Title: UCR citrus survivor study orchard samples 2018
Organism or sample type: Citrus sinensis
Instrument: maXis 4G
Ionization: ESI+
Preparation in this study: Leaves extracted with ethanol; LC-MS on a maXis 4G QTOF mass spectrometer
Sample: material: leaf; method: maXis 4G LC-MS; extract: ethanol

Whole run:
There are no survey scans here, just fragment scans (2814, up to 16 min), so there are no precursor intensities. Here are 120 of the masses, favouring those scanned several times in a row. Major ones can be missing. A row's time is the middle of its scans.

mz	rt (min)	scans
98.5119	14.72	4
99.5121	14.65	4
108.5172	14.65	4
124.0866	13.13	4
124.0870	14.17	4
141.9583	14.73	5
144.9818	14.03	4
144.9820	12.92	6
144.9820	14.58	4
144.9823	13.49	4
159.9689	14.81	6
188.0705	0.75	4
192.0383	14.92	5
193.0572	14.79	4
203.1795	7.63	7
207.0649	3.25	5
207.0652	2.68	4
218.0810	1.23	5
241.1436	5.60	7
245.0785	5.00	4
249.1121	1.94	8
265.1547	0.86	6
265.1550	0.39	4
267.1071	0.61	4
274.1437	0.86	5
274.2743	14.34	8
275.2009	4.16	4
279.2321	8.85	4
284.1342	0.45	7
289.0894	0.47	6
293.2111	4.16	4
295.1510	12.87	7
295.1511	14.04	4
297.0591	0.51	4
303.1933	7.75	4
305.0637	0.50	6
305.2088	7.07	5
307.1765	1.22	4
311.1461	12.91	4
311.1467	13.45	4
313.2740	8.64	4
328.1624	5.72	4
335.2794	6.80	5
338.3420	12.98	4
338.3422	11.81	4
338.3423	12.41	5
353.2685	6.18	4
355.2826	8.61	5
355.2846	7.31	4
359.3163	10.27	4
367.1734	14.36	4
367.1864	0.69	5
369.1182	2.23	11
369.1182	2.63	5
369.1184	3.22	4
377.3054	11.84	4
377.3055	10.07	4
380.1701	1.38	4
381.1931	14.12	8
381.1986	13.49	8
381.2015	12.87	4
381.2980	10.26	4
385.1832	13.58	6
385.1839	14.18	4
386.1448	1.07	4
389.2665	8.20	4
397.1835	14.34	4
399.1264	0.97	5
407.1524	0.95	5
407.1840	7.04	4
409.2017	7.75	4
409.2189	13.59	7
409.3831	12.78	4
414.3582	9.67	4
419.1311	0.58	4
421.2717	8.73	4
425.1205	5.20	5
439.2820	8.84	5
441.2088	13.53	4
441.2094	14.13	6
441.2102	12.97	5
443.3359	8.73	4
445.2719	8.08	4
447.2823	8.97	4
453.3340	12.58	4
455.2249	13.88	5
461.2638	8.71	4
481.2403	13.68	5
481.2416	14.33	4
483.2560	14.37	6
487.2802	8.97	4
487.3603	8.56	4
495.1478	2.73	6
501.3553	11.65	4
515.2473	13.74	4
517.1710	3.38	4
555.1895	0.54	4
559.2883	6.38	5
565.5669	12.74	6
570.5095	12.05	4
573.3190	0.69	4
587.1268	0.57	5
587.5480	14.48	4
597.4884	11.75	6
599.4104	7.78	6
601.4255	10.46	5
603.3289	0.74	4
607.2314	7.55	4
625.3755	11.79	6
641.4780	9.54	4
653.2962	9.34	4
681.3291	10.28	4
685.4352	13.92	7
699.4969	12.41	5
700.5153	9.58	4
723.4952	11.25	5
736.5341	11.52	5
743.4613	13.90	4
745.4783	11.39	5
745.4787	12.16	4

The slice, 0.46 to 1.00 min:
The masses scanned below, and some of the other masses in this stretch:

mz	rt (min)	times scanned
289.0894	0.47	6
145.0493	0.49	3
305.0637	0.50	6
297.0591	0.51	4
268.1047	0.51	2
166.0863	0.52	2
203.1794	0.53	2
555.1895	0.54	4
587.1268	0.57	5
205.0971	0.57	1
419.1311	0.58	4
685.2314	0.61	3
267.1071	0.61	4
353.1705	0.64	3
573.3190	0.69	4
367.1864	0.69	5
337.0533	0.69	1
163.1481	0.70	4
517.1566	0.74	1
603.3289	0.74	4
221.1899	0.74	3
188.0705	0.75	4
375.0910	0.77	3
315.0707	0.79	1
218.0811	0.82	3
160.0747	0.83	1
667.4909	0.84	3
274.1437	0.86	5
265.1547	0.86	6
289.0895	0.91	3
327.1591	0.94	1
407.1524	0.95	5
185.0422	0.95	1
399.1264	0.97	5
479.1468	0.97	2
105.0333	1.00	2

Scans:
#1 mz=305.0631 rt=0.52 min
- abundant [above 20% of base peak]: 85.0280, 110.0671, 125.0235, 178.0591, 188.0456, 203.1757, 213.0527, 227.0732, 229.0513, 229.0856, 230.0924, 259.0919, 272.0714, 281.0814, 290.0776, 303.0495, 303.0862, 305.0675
Fragments with one fitting formula: 125.0235 C6H5O3+, 85.0280 C4H5O2+.

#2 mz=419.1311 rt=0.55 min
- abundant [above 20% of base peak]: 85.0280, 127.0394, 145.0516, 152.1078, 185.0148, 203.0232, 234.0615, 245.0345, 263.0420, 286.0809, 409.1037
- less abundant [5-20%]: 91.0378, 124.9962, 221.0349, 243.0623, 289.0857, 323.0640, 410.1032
Fragments with one fitting formula: 127.0394 C6H7O3+, 85.0280 C4H5O2+.

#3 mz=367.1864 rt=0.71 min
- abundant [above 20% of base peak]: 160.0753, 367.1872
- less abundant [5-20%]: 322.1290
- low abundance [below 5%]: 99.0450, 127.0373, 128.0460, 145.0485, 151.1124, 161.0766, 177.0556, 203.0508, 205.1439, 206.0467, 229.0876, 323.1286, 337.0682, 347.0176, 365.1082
Ion formula probably C18H27N2O6+. Estimated probability 0.58.
Possible structures for C18H26N2O6 [M+H]+ (probability):
  CN(C)CCc1c[nH]c2ccc(OC3OC(CO)C(O)C(O)C3O)cc12 (0.13)
  COc1ccc2c(c1)c(CN(C)C)cn2C1OC(CO)C(O)C(O)C1O (in silico) (0.05)
  not listed (0.82)
Annotated peaks:
  145.0485 = C6H9O4+
  151.1124 = C10H15O+
  160.0753 = C10H10NO+
  205.1439 = C10H21O4+
  322.1290 = C16H20NO6+
  367.1872 = precursor

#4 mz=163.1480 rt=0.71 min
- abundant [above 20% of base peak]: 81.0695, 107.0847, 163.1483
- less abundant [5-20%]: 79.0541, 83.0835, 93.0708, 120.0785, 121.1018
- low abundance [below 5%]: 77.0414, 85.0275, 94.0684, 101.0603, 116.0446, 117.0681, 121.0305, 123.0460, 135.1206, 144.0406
Ion formula C12H19+; adduct and structure open. This scan alone may not settle the call. Estimated probability 0.98.
Annotated peaks:
  79.0541 = C6H7+
  81.0695 = C6H9+
  107.0847 = C8H11+
  121.1018 = C9H13+
  163.1483 = precursor

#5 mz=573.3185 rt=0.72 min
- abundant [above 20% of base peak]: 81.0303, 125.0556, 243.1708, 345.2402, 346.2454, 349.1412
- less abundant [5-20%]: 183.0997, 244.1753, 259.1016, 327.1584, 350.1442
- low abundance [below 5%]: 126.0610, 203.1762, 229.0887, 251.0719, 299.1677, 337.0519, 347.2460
Ion formula probably C34H46NaO6+. Estimated probability 0.57.
Annotated peaks:
  81.0303 = C3H6NaO+
  183.0997 = C8H16NaO3+
  243.1708 = C15H24NaO+
  327.1584 = C20H23O4+
  345.2402 = C20H34NaO3+
  349.1412 = C20H22NaO4+

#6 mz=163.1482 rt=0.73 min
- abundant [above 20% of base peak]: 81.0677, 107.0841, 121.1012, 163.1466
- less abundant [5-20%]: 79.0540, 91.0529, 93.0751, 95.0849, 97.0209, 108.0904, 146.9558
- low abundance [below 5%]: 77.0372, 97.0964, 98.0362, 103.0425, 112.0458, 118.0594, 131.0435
Ion formula C12H19+; adduct and structure open. This scan alone may not settle the call.

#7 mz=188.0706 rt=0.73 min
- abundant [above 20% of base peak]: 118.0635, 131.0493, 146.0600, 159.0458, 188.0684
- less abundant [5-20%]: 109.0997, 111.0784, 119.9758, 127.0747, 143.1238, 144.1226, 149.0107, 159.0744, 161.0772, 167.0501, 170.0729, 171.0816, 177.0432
Neutral losses: C2H2O to 146.0600.

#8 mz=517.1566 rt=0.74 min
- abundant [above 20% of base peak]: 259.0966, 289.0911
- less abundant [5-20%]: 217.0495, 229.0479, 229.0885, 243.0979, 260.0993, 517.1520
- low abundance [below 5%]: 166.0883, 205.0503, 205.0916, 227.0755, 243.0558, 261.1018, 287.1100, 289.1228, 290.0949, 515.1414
Candidate ion formulas, none certain: C23H25N4O10+ 0.12.

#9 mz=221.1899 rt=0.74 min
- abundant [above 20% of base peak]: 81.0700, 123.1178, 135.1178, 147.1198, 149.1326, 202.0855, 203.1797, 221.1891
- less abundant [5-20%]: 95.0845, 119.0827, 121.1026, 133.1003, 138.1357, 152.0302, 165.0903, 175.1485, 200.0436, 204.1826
Ion formula C15H25O+; adduct and structure open.

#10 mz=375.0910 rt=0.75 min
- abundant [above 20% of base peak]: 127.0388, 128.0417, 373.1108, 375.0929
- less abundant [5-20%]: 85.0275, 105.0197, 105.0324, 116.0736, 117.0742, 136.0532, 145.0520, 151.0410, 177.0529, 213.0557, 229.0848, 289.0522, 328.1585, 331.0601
Ion formula probably C15H19O11+. This scan alone may not settle the call. Estimated probability 0.76.
Annotated peaks:
  85.0275 = C4H5O2+
  105.0324 = C7H5O+
  127.0388 = C6H7O3+
  229.0848 = C14H13O3+
  375.0929 = precursor

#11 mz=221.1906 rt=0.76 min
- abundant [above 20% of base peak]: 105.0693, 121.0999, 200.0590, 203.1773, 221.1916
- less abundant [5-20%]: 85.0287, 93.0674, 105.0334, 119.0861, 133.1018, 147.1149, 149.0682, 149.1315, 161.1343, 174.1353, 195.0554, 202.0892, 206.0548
Fragments with one fitting formula: 149.1315 C11H17+, 105.0693 C8H9+.

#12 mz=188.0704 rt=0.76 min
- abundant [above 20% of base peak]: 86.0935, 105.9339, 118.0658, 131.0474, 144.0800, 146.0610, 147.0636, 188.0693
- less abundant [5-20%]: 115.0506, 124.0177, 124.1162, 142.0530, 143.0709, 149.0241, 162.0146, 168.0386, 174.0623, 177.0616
Ion formula probably C11H10NO2+. Some main peaks are unassigned, so the spectrum may be mixed.

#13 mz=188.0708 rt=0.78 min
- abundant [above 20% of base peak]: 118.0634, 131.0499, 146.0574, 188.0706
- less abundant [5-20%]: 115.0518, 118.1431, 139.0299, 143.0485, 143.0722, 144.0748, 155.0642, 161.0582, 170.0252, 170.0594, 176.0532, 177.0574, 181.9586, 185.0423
Ion formula C11H10NO2+; adduct and structure open.

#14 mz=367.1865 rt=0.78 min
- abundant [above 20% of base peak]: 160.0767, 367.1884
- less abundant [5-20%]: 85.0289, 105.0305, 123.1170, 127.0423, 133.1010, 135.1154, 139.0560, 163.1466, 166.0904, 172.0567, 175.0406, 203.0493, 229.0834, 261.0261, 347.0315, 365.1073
Fragments with one fitting formula: 133.1010 C10H13+, 123.1170 C9H15+, 85.0289 C4H5O2+.

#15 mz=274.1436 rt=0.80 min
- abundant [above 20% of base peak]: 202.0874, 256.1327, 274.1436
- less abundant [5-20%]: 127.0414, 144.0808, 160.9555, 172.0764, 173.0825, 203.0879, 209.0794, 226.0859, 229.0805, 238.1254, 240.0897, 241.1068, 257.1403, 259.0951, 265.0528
Ion formula probably C16H20NO3+.

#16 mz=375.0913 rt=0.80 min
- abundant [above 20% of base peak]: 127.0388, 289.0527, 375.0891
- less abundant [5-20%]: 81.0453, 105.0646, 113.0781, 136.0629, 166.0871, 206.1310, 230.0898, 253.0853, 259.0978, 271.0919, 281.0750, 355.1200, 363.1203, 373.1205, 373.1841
Fragments with one fitting formula: 127.0388 C6H7O3+. Candidate ion formulas, none certain: C14H14F3N4O5+ 0.13.

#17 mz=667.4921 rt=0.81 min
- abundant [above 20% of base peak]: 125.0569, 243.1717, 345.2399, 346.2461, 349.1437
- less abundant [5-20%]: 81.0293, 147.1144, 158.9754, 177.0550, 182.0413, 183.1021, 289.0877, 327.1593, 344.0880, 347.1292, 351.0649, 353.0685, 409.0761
Ion formula probably C40H68NaO6+. This scan alone may not settle the call. Estimated probability 0.70.
Annotated peaks:
  125.0569 = C5H10NaO2+
  177.0550 = C10H9O3+
  183.1021 = C10H15O3+
  243.1717 = C15H24NaO+
  327.1593 = C20H23O4+
  345.2399 = C20H34NaO3+

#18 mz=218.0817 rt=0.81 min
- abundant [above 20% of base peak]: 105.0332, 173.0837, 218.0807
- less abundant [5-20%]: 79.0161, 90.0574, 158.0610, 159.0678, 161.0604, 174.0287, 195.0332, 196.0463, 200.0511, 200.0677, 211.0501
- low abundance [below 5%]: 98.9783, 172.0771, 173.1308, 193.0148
Ion formula C12H12NO3+; adduct and structure open. This scan alone may not settle the call.

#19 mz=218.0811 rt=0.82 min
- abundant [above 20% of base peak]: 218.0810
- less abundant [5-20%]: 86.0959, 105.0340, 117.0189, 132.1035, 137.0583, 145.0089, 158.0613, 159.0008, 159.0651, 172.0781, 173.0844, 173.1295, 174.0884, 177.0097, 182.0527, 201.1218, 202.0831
Ion formula probably C12H12NO3+.

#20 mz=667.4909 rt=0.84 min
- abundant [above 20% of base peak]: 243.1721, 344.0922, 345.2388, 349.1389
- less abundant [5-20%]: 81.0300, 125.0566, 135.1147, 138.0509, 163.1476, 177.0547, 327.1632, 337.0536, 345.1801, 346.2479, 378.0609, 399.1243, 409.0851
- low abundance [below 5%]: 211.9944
Ion formula probably C40H68NaO6+. Estimated probability 0.58.
Annotated peaks:
  81.0300 = C3H6NaO+
  125.0566 = C5H10NaO2+
  163.1476 = C12H19+
  177.0547 = C10H9O3+
  243.1721 = C15H24NaO+
  345.2388 = C20H34NaO3+

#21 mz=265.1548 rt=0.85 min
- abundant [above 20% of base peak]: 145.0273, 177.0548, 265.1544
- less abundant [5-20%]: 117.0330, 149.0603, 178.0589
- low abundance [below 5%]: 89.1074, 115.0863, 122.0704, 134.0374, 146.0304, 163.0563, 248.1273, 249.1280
Likely formula C14H20N2O3 ([M+H]+, ion C14H21N2O3+). This scan alone may not settle the call. Estimated probability 0.78.
Possible structures for C14H20N2O3 [M+H]+ (probability):
  Feruloylputrescine, COc1cc(C=CC(=O)NCCCCN)ccc1O (0.28)
  COc1ccc(C=CC(=O)NCCCCN)cc1O (0.07)
  not listed (0.65)
Annotated peaks:
  117.0330 = C8H5O+
  145.0273 = C9H5O2+
  149.0603 = C9H9O2+
  177.0548 = C10H9O3+
  248.1273 = C14H18NO3+
  265.1544 = precursor

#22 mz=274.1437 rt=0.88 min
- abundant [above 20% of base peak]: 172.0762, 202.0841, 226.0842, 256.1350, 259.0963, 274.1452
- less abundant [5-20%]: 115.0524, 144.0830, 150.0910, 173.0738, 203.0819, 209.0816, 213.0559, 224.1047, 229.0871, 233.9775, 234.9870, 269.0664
Fragments with one fitting formula: 150.0910 C9H12NO+.

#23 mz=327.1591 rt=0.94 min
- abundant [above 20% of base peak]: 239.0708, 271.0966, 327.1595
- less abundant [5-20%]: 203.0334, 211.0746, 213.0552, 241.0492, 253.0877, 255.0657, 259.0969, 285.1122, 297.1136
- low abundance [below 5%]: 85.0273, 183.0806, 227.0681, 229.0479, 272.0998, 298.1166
Likely formula C20H22O4 ([M+H]+, ion C20H23O4+). Estimated probability 0.99.
Possible structures for C20H22O4 [M+H]+ (probability):
  Dentatin, C=CC(C)(C)c1c2c(c(OC)c3ccc(=O)oc13)C=CC(C)(C)O2 (0.29)
  C=CC(C)(C)c1c(OC)c2c(c3ccc(=O)oc13)OC(C)(C)C=C2 (0.17)
  not listed (0.54)
Annotated peaks:
  85.0273 = C4H5O2+
  183.0806 = C13H11O+
  203.0334 = C11H7O4+
  211.0746 = C14H11O2+
  213.0552 = C13H9O3+
  239.0708 = C15H11O3+
  241.0492 = C14H9O4+
  255.0657 = C15H11O4+
  259.0969 = C15H15O4+
  271.0966 = C16H15O4+
  285.1122 = C17H17O4+
  327.1595 = precursor

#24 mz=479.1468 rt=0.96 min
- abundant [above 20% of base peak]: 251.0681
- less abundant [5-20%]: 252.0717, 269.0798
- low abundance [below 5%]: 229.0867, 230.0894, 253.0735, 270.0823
Ion formula C28H24NaO6+; adduct and structure open. Estimated probability 0.99. Class: Coumarins and derivatives.
Annotated peaks:
  251.0681 = C14H12NaO3+
  269.0798 = C16H13O4+

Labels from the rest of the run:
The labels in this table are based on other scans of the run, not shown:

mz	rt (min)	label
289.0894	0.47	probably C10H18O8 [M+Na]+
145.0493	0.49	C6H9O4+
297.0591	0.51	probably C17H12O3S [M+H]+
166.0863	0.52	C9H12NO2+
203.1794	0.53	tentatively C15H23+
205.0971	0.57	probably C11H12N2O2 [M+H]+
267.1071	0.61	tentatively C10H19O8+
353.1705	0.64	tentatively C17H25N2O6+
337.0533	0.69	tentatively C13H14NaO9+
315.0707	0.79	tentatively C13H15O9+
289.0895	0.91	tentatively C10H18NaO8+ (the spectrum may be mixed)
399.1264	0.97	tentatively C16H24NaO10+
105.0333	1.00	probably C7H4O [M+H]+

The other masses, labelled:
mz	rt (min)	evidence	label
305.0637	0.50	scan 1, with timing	probably [M+K]+ of the molecule that gives 289.0894 (C10H18O8)
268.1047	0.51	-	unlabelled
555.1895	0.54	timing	probably [2M+Na]+ of the molecule that gives 289.0894 (C10H18O8)
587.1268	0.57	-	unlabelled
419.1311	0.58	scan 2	unlabelled
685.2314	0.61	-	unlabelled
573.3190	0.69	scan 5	tentatively C34H46NaO6+
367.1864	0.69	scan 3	tentatively C18H27N2O6+
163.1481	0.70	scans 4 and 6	probably C12H19+
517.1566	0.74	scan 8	unlabelled
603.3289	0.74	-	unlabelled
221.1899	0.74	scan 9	probably C15H25O+
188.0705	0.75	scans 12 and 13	tentatively C11H10NO2+ (the spectrum may be mixed)
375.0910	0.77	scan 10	tentatively C15H19O11+
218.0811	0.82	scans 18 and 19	probably C12H12NO3+
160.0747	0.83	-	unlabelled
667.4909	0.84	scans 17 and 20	tentatively C40H68NaO6+
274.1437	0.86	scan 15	tentatively C16H20NO3+
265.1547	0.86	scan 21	probably C14H20N2O3 [M+H]+
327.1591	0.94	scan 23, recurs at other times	probably C20H22O4 [M+H]+ (perhaps background, or a peak's tail)
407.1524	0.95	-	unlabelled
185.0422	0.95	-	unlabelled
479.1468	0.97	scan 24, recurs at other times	C28H24NaO6+ (perhaps background, or a peak's tail)

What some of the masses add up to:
- At 0.47 min, 3 masses probably come from one molecule, C10H18O8: 289.0894 [M+Na]+, 305.0637 [M+K]+ and 555.1895 [2M+Na]+.